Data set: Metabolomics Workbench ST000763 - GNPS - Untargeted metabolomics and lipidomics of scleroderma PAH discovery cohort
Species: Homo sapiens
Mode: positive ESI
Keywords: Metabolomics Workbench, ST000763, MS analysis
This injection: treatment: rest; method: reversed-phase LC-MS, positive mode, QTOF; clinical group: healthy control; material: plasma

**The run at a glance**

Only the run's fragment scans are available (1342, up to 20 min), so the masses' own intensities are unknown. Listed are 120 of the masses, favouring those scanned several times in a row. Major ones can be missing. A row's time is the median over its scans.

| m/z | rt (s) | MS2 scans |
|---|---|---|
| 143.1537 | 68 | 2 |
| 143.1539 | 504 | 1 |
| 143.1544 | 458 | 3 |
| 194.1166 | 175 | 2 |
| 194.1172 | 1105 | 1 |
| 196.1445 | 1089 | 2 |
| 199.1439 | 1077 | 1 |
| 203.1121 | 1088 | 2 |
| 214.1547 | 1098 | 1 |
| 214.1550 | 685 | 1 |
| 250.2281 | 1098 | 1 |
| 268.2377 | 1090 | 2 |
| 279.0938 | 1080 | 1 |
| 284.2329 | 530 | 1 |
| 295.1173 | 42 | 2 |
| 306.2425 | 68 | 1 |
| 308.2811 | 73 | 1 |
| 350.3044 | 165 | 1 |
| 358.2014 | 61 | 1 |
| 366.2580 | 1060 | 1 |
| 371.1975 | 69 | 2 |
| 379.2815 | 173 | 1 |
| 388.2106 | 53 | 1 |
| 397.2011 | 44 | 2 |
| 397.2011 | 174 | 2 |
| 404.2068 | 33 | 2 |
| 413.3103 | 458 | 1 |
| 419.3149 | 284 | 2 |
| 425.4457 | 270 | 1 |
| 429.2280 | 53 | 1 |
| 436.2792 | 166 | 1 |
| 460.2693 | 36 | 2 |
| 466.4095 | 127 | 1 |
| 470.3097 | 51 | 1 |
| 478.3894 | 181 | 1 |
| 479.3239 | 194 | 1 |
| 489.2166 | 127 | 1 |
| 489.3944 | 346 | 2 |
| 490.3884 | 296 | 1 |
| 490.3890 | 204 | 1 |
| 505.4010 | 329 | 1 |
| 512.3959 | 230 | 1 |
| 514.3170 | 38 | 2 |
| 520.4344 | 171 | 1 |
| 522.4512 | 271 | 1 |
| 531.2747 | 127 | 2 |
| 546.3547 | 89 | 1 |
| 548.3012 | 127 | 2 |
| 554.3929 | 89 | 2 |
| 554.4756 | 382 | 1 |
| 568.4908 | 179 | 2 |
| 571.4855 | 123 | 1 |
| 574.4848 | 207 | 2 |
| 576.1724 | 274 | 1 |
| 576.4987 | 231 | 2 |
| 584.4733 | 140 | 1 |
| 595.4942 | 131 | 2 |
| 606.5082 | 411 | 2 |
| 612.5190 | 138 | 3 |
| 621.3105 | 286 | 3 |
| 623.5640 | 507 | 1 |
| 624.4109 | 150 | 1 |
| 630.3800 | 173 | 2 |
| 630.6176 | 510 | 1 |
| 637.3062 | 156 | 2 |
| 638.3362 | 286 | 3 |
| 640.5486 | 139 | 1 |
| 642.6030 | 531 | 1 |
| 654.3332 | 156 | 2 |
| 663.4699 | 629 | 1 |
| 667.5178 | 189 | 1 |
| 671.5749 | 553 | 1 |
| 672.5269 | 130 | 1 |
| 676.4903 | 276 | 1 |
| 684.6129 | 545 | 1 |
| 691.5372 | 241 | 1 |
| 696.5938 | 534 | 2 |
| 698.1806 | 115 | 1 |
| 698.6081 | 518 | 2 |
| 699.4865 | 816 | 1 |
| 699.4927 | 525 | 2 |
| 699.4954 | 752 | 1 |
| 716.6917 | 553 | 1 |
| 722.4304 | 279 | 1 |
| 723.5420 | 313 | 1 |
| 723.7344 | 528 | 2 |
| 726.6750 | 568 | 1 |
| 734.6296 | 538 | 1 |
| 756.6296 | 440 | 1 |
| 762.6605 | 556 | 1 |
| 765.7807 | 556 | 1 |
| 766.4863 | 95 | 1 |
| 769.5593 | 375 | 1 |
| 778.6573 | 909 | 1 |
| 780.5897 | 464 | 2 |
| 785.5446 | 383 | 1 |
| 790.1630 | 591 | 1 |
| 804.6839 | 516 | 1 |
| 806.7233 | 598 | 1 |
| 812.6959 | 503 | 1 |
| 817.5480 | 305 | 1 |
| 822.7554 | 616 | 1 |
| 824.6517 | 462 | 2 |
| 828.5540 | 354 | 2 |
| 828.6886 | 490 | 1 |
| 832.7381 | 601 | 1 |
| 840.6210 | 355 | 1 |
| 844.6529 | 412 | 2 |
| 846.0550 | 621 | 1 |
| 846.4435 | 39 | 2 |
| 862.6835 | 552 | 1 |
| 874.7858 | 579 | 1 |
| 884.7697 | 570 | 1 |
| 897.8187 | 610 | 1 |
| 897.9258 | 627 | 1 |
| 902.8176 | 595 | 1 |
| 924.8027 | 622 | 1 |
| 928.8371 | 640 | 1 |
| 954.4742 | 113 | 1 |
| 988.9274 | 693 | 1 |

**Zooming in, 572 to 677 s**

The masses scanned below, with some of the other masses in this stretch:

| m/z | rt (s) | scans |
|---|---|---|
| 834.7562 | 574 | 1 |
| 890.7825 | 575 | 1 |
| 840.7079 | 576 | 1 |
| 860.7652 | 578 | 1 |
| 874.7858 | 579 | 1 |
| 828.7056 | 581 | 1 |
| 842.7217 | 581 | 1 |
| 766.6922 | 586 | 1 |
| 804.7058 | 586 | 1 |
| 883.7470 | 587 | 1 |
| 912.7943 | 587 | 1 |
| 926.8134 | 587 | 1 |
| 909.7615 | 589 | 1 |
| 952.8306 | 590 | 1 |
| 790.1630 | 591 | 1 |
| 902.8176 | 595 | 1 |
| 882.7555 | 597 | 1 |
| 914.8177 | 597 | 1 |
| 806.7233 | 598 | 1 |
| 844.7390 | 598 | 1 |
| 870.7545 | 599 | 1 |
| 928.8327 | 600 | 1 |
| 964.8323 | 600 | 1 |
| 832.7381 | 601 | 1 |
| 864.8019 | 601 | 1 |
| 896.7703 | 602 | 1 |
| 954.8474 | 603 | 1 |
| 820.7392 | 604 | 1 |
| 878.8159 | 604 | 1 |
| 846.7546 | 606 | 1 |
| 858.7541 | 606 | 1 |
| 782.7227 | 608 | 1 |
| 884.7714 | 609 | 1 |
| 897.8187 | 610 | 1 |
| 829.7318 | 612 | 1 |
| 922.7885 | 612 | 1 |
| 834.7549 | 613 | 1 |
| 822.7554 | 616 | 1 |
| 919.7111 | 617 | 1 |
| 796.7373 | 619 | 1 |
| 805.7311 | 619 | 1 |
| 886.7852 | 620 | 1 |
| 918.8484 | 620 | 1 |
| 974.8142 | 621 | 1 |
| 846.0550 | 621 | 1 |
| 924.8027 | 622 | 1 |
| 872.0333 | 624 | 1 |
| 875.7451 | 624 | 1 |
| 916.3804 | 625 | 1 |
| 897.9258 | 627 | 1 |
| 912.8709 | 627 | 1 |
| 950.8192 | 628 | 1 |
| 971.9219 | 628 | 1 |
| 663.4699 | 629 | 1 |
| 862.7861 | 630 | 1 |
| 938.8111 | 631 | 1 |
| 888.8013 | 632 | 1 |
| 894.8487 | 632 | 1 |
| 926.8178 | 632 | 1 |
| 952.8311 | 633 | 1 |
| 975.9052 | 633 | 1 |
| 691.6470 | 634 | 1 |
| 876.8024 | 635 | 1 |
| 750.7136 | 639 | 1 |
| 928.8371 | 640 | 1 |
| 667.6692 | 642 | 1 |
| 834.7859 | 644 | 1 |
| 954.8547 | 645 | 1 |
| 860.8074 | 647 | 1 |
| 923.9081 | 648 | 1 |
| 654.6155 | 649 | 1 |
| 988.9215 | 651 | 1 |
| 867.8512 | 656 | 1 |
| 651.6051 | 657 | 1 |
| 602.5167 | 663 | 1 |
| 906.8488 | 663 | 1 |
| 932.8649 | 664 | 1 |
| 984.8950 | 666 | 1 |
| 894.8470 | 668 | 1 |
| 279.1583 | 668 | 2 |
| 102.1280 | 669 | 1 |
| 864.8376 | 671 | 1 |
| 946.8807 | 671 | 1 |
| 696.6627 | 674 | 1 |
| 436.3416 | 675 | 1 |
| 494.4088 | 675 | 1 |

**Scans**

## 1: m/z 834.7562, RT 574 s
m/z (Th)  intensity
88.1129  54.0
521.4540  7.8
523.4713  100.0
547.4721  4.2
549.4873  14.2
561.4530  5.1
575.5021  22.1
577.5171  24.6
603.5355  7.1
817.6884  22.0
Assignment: Tentative composition C52H100NO6+. Confidence 0.63.
Assigned peaks:
- m/z 523.4713 C33H63O4+
- m/z 547.4721 C35H63O4+
- m/z 549.4873 C35H65O4+
- m/z 575.5021 C37H67O4+
- m/z 577.5171 C37H69O4+
- m/z 603.5355 C39H71O4+

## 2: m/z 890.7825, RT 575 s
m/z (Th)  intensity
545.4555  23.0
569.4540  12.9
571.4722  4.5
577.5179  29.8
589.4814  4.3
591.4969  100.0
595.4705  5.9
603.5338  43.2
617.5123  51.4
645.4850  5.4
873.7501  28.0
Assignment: Tentative composition C55H104NO7+.
Assigned peaks:
- m/z 545.4555 C35H61O4+
- m/z 577.5179 C37H69O4+
- m/z 589.4814 C37H65O5+
- m/z 591.4969 C37H67O5+
- m/z 603.5338 C39H71O4+
- m/z 617.5123 C39H69O5+

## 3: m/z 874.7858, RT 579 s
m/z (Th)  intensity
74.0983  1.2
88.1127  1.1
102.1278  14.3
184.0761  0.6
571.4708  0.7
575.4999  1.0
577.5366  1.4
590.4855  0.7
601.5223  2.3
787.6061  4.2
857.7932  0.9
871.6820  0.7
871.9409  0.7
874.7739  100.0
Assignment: Tentative composition C55H104NO6+. Confidence 0.85. Class: Glycerolipids.
Assigned peaks:
- m/z 184.0761 C12H10NO+
- m/z 601.5223 C39H69O4+

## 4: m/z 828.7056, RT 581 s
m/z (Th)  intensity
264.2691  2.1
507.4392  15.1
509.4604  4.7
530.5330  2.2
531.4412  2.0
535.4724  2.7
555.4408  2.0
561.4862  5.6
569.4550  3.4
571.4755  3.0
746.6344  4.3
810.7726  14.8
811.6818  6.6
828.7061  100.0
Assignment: Tentative composition C52H94NO6+. Confidence 0.87.
Assigned peaks:
- m/z 264.2691 C18H34N+
- m/z 507.4392 C32H59O4+
- m/z 509.4604 C35H59NO+•
- m/z 530.5330 C36H68NO+
- m/z 531.4412 C34H59O4+
- m/z 535.4724 C34H63O4+
- m/z 555.4408 C36H59O4+
- m/z 561.4862 C36H65O4+
- m/z 569.4550 C37H61O4+
- m/z 571.4755 C37H63O4+
- m/z 746.6344 C46H84NO6+
- m/z 811.6818 C52H91O6+
- m/z 828.7061 C52H94NO6+ precursor

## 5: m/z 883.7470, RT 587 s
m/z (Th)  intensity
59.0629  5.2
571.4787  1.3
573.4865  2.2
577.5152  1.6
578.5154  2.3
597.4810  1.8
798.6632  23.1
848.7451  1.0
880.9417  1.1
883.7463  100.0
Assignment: Tentative composition C55H99N2O6+. This ion alone may not settle the call. Confidence 0.66.
Assigned peaks:
- m/z 577.5152 C32H69N2O6+
- m/z 578.5154 C36H68NO4+
- m/z 798.6632 C50H88NO6+
- m/z 883.7463 C55H99N2O6+ precursor

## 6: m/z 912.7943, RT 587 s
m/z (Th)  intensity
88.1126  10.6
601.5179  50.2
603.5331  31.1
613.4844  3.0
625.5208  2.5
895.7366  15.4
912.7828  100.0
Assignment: The ion is C58H106NO6+. Confidence 0.98. Class: Glycerolipids.
Assigned peaks:
- m/z 601.5179 C39H69O4+
- m/z 603.5331 C39H71O4+
- m/z 613.4844 C39H65O5+
- m/z 625.5208 C41H69O4+

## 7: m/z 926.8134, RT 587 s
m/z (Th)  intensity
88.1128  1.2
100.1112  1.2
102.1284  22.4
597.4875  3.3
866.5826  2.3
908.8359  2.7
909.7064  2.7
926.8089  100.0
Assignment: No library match. Formula: undetermined. Small ions: 102.1284 C6H16N+, 88.1128 C5H14N+.

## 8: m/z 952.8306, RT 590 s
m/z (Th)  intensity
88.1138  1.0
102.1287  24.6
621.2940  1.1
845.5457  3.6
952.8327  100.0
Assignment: Tentative composition C61H110NO6+. A better scan would help confirm this. Confidence 0.80.

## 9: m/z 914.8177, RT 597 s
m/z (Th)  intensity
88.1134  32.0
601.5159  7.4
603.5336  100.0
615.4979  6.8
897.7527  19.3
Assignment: C58H108NO6+; most likely C58H104O6 as [M+NH4]+. No structure assigned. A better scan would help confirm this. Confidence 0.75.
Assigned peaks:
- m/z 603.5336 C39H71O4+
- m/z 615.4979 C39H67O5+

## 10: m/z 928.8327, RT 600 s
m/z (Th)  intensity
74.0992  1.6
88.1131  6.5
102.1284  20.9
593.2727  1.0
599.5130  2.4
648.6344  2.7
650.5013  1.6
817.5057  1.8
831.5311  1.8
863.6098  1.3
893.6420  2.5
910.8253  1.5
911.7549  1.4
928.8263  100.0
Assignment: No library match. Formula: undetermined. Small ions: 102.1284 C6H16N+, 88.1131 C5H14N+.

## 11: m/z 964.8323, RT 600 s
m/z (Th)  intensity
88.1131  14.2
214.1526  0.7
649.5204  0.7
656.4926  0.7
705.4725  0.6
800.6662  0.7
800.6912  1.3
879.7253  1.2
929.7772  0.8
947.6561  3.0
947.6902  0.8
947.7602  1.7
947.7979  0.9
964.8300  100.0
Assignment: Tentative composition C62H110NO6+. Confidence 0.73.
Assigned peaks:
- m/z 649.5204 C43H69O4+
- m/z 656.4926 C40H66NO6+
- m/z 964.8300 C62H110NO6+ precursor

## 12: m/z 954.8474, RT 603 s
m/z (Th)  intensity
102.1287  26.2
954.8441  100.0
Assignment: Tentative composition C61H112NO6+. A better scan would help confirm this. Confidence 0.88.

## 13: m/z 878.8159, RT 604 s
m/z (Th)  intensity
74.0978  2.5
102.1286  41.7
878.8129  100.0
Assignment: Tentative composition C55H108NO6+. Confidence 0.81. Class: Glycerolipids.

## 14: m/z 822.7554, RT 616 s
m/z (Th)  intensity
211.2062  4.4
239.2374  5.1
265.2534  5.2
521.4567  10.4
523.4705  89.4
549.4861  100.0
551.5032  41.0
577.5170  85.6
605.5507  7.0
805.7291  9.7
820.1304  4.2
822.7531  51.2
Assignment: Lipid: TG 48:1 (C51H96O6, [M+NH4]+).
Assigned peaks:
- m/z 211.2062 C14H27O+
- m/z 239.2374 C16H31O+
- m/z 265.2534 C18H33O+
- m/z 521.4567 C33H61O4+
- m/z 523.4705 C33H63O4+
- m/z 549.4861 C35H65O4+
- m/z 551.5032 C35H67O4+
- m/z 577.5170 C37H69O4+
- m/z 605.5507 C39H73O4+
- m/z 805.7291 C51H97O6+
- m/z 822.7531 C51H100NO6+ precursor

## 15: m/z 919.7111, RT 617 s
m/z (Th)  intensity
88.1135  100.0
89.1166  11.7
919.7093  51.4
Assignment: Tentative composition C57H100KO6+. This ion alone may not settle the call.

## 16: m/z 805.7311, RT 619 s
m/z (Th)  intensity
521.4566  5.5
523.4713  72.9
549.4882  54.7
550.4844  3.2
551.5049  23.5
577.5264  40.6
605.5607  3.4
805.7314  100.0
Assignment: Comes out with scan 14, and the two masses fit one molecule, C51H96O6, as [M+NH4]+ there and [M+H]+ here. The ion is then C51H97O6+.
Assigned peaks:
- m/z 521.4566 C33H61O4+
- m/z 523.4713 C33H63O4+
- m/z 549.4882 C35H65O4+
- m/z 551.5049 C35H67O4+
- m/z 805.7314 C51H97O6+ precursor

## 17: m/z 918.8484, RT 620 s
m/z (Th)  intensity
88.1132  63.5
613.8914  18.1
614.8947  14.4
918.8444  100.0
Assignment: Tentative composition C58H112NO6+. A better scan would help confirm this. Confidence 0.84.

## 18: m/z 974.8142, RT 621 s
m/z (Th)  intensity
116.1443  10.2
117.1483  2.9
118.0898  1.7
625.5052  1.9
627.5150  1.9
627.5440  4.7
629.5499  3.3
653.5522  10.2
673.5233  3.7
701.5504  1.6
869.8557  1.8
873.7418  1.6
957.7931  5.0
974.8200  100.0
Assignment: The ion is C63H108NO6+. Confidence 0.98. Class: Glycerolipids.
Assigned peaks:
- m/z 625.5052 C40H67NO4+•
- m/z 627.5150 C44H67O2+
- m/z 629.5499 C41H73O4+
- m/z 653.5522 C43H73O4+
- m/z 673.5233 C45H69O4+
- m/z 701.5504 C47H73O4+
- m/z 873.7418 C61H95NO2+•
- m/z 957.7931 C63H105O6+
- m/z 974.8200 C63H108NO6+ precursor

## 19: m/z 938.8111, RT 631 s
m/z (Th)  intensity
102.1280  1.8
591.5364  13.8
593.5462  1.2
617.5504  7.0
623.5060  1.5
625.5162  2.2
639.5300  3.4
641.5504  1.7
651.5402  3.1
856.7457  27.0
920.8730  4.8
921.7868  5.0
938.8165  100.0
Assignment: The ion is C60H108NO6+.

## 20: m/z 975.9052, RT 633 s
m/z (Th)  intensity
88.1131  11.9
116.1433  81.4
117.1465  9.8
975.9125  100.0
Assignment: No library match. Formula: undetermined. Small ions: 116.1433 C7H18N+, 88.1131 C5H14N+.

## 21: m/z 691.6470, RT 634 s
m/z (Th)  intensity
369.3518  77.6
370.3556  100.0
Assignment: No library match. Tentative formulas, best first: C42H83N4O3+ 0.09.

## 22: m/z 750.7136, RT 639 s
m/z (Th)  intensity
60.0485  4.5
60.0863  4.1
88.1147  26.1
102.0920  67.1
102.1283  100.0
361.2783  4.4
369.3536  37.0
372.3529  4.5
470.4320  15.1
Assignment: The ion is C51H92NO2+. Confidence 0.95. Class: Steroids and steroid derivatives.
Assigned peaks:
- m/z 369.3536 C27H45+

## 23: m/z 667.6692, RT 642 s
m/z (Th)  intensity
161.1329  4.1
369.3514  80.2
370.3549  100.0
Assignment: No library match. Tentative formulas, best first: C42H87N2O3+ 0.19.

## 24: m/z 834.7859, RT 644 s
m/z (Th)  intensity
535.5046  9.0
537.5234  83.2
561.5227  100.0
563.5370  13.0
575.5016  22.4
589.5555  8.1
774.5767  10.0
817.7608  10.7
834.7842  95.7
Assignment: [M+NH4]+ of C53H100O5. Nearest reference: TG O-50:2; the fit is partial. Compound class: ether triacylglycerol.
Assigned peaks:
- m/z 537.5234 C35H69O3+
- m/z 561.5227 C37H69O3+
- m/z 834.7842 C53H104NO5+ precursor

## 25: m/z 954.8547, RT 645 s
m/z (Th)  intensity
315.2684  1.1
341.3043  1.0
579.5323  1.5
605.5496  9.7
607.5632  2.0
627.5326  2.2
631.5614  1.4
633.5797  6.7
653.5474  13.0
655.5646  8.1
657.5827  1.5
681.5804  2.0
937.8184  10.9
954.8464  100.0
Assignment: The ion is C61H112NO6+. Confidence 1.00. Class: Glycerolipids.
Assigned peaks:
- m/z 315.2684 C22H35O+
- m/z 341.3043 C21H41O3+
- m/z 579.5323 C37H71O4+
- m/z 605.5496 C39H73O4+
- m/z 627.5326 C41H71O4+
- m/z 633.5797 C41H77O4+
- m/z 655.5646 C43H75O4+
- m/z 657.5827 C43H77O4+
- m/z 681.5804 C45H77O4+
- m/z 937.8184 C61H109O6+
- m/z 954.8464 C61H112NO6+ precursor

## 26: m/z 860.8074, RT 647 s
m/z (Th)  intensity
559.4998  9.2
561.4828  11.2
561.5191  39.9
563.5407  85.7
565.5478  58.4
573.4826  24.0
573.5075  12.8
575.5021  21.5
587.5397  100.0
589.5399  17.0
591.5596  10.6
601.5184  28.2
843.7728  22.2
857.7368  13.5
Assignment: Tentative composition C55H106NO5+. This ion alone may not settle the call.

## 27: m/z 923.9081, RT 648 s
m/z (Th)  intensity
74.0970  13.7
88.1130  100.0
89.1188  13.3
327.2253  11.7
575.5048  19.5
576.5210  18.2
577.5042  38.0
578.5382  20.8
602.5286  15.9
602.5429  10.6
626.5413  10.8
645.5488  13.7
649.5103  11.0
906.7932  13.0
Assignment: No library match. Formula: undetermined. Small ions: 88.1130 C5H14N+, 74.0970 C4H12N+.

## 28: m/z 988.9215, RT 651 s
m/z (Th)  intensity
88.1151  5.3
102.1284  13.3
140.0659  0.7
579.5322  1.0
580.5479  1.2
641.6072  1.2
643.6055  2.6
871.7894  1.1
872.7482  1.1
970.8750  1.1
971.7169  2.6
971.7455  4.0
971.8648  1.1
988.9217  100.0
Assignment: Tentative composition C63H122NO6+. A better scan would help confirm this. Confidence 0.74.
Assigned peaks:
- m/z 641.6072 C40H81O5+
- m/z 643.6055 C43H79O3+
- m/z 988.9217 C63H122NO6+ precursor

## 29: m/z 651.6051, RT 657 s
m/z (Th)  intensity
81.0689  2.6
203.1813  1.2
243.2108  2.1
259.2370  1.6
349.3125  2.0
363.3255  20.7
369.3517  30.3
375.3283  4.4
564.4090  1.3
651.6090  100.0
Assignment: A weak lead: CE 18:1, C45H78O2, [M+H]+. Confidence 0.60.
Assigned peaks:
- m/z 243.2108 C18H27+
- m/z 349.3125 C23H41O2+
- m/z 363.3255 C24H43O2+
- m/z 369.3517 C27H45+
- m/z 375.3283 C25H43O2+
- m/z 651.6090 C45H79O2+ precursor

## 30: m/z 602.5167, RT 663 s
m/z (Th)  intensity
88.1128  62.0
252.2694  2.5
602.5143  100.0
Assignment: Tentative composition C38H68NO4+. A better scan would help confirm this. Confidence 0.54.
Assigned peaks:
- m/z 88.1128 C5H14N+
- m/z 252.2694 C17H34N+
- m/z 602.5143 C38H68NO4+ precursor

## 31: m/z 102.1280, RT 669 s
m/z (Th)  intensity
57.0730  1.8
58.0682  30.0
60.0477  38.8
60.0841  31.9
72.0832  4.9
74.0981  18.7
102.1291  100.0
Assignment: Tentative composition C6H16N+. Much of the strong signal is not assigned to this ion.

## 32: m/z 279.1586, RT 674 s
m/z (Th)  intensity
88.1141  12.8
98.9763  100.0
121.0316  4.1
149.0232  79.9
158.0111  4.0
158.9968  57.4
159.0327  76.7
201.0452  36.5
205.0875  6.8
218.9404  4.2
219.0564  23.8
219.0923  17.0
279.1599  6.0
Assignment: Reads as calcium adduct ion (CaC10H27N2O4+). Confidence 0.73.

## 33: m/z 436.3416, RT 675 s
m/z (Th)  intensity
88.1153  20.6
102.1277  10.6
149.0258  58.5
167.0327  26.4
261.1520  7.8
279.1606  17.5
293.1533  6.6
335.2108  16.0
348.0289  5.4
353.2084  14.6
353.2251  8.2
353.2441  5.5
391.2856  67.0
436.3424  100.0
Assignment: The ion is C26H46NO4+. A better scan would help confirm this.

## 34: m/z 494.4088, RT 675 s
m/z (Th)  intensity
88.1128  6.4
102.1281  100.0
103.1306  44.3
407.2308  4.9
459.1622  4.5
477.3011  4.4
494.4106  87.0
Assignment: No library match. Formula: undetermined. Small ions: 102.1281 C6H16N+, 88.1128 C5H14N+.

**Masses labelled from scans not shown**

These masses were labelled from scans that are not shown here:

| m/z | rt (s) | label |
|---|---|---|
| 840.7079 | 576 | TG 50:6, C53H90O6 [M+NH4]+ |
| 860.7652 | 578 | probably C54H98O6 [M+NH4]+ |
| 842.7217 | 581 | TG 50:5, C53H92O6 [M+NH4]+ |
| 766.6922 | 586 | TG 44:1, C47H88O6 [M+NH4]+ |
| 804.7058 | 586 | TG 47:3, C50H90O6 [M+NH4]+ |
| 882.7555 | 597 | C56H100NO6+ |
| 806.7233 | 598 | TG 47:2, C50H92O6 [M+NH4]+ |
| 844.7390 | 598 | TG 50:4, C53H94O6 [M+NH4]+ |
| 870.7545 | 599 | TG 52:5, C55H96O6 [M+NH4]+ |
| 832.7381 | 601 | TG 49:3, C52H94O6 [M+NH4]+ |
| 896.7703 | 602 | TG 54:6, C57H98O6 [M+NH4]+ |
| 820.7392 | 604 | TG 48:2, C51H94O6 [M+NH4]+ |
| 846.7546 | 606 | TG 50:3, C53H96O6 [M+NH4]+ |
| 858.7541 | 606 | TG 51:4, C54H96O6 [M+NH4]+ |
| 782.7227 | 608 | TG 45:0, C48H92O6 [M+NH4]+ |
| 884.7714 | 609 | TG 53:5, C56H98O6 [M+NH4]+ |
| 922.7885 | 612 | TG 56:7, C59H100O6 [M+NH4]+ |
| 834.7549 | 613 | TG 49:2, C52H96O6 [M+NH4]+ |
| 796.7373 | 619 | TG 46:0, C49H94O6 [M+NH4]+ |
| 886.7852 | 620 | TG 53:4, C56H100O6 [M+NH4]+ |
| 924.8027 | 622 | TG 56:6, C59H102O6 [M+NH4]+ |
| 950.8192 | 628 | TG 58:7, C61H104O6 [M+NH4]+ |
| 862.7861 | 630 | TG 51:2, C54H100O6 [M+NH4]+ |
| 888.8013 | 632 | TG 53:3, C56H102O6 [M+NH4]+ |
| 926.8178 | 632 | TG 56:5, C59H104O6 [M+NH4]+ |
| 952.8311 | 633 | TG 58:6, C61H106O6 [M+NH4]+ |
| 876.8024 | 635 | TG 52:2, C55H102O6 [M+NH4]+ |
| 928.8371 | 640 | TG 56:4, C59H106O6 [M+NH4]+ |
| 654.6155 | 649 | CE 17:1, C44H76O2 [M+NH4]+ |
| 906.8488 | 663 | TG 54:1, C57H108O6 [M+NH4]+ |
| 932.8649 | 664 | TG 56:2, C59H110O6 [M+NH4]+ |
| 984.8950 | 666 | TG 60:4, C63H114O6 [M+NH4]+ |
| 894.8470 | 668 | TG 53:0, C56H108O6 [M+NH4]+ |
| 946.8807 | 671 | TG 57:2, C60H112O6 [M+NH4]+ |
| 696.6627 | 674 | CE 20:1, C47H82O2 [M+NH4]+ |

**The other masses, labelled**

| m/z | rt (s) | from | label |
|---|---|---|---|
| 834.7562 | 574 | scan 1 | tentatively C52H100NO6+ |
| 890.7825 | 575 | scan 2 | tentatively C55H104NO7+ |
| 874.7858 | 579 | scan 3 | tentatively C55H104NO6+ |
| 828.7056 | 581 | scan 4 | tentatively C52H94NO6+ |
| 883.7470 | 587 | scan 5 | tentatively C55H99N2O6+ |
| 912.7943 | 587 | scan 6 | C58H106NO6+ |
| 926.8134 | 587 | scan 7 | unknown |
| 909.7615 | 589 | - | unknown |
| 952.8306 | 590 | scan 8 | tentatively C61H110NO6+ |
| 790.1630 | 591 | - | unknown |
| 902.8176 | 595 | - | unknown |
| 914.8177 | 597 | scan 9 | probably C58H104O6 [M+NH4]+ |
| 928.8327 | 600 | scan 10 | unknown |
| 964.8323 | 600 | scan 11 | tentatively C62H110NO6+ |
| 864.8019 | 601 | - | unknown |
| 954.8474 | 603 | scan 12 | tentatively C61H112NO6+ |
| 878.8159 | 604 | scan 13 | tentatively C55H108NO6+ |
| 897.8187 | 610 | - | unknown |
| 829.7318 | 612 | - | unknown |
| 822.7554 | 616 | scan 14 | TG 48:1, C51H96O6 [M+NH4]+ |
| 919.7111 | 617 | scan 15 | tentatively C57H100KO6+ |
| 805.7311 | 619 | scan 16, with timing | probably [M+H]+ of the molecule that gives 822.7554 (TG 48:1) |
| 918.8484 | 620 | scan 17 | tentatively C58H112NO6+ |
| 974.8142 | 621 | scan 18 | C63H108NO6+ |
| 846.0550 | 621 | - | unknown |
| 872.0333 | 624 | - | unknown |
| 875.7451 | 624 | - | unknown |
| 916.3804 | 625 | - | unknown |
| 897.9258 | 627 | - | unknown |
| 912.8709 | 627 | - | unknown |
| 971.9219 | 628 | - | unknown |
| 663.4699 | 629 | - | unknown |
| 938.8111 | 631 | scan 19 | probably C60H108NO6+ |
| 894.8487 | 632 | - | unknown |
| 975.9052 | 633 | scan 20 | unknown |
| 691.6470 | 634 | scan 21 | unknown |
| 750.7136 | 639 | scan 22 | C51H92NO2+ |
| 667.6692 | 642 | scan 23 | unknown |
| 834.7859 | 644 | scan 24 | tentatively TG O-50:2 or an isomer, C53H100O5 [M+NH4]+ |
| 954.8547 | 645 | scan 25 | C61H112NO6+ |
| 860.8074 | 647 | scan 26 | tentatively C55H106NO5+ |
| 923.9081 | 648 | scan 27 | unknown |
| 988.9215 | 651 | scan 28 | tentatively C63H122NO6+ |
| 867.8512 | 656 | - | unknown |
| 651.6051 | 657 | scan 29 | tentatively CE 18:1, C45H78O2 [M+H]+ |
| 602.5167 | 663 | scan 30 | tentatively C38H68NO4+ |
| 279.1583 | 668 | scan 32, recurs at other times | probably a calcium adduct ion (perhaps background, or a peak's tail) |
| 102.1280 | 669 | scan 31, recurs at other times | tentatively C6H16N+ (the spectrum may be mixed) (perhaps background, or a peak's tail) |
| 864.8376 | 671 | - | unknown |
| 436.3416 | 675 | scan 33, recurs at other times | probably C26H46NO4+ (perhaps background, or a peak's tail) |
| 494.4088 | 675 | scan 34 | unknown |

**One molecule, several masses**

- At 616 s, 2 masses probably come from one molecule, TG 48:1 (C51H96O6): 822.7554 [M+NH4]+ and 805.7311 [M+H]+.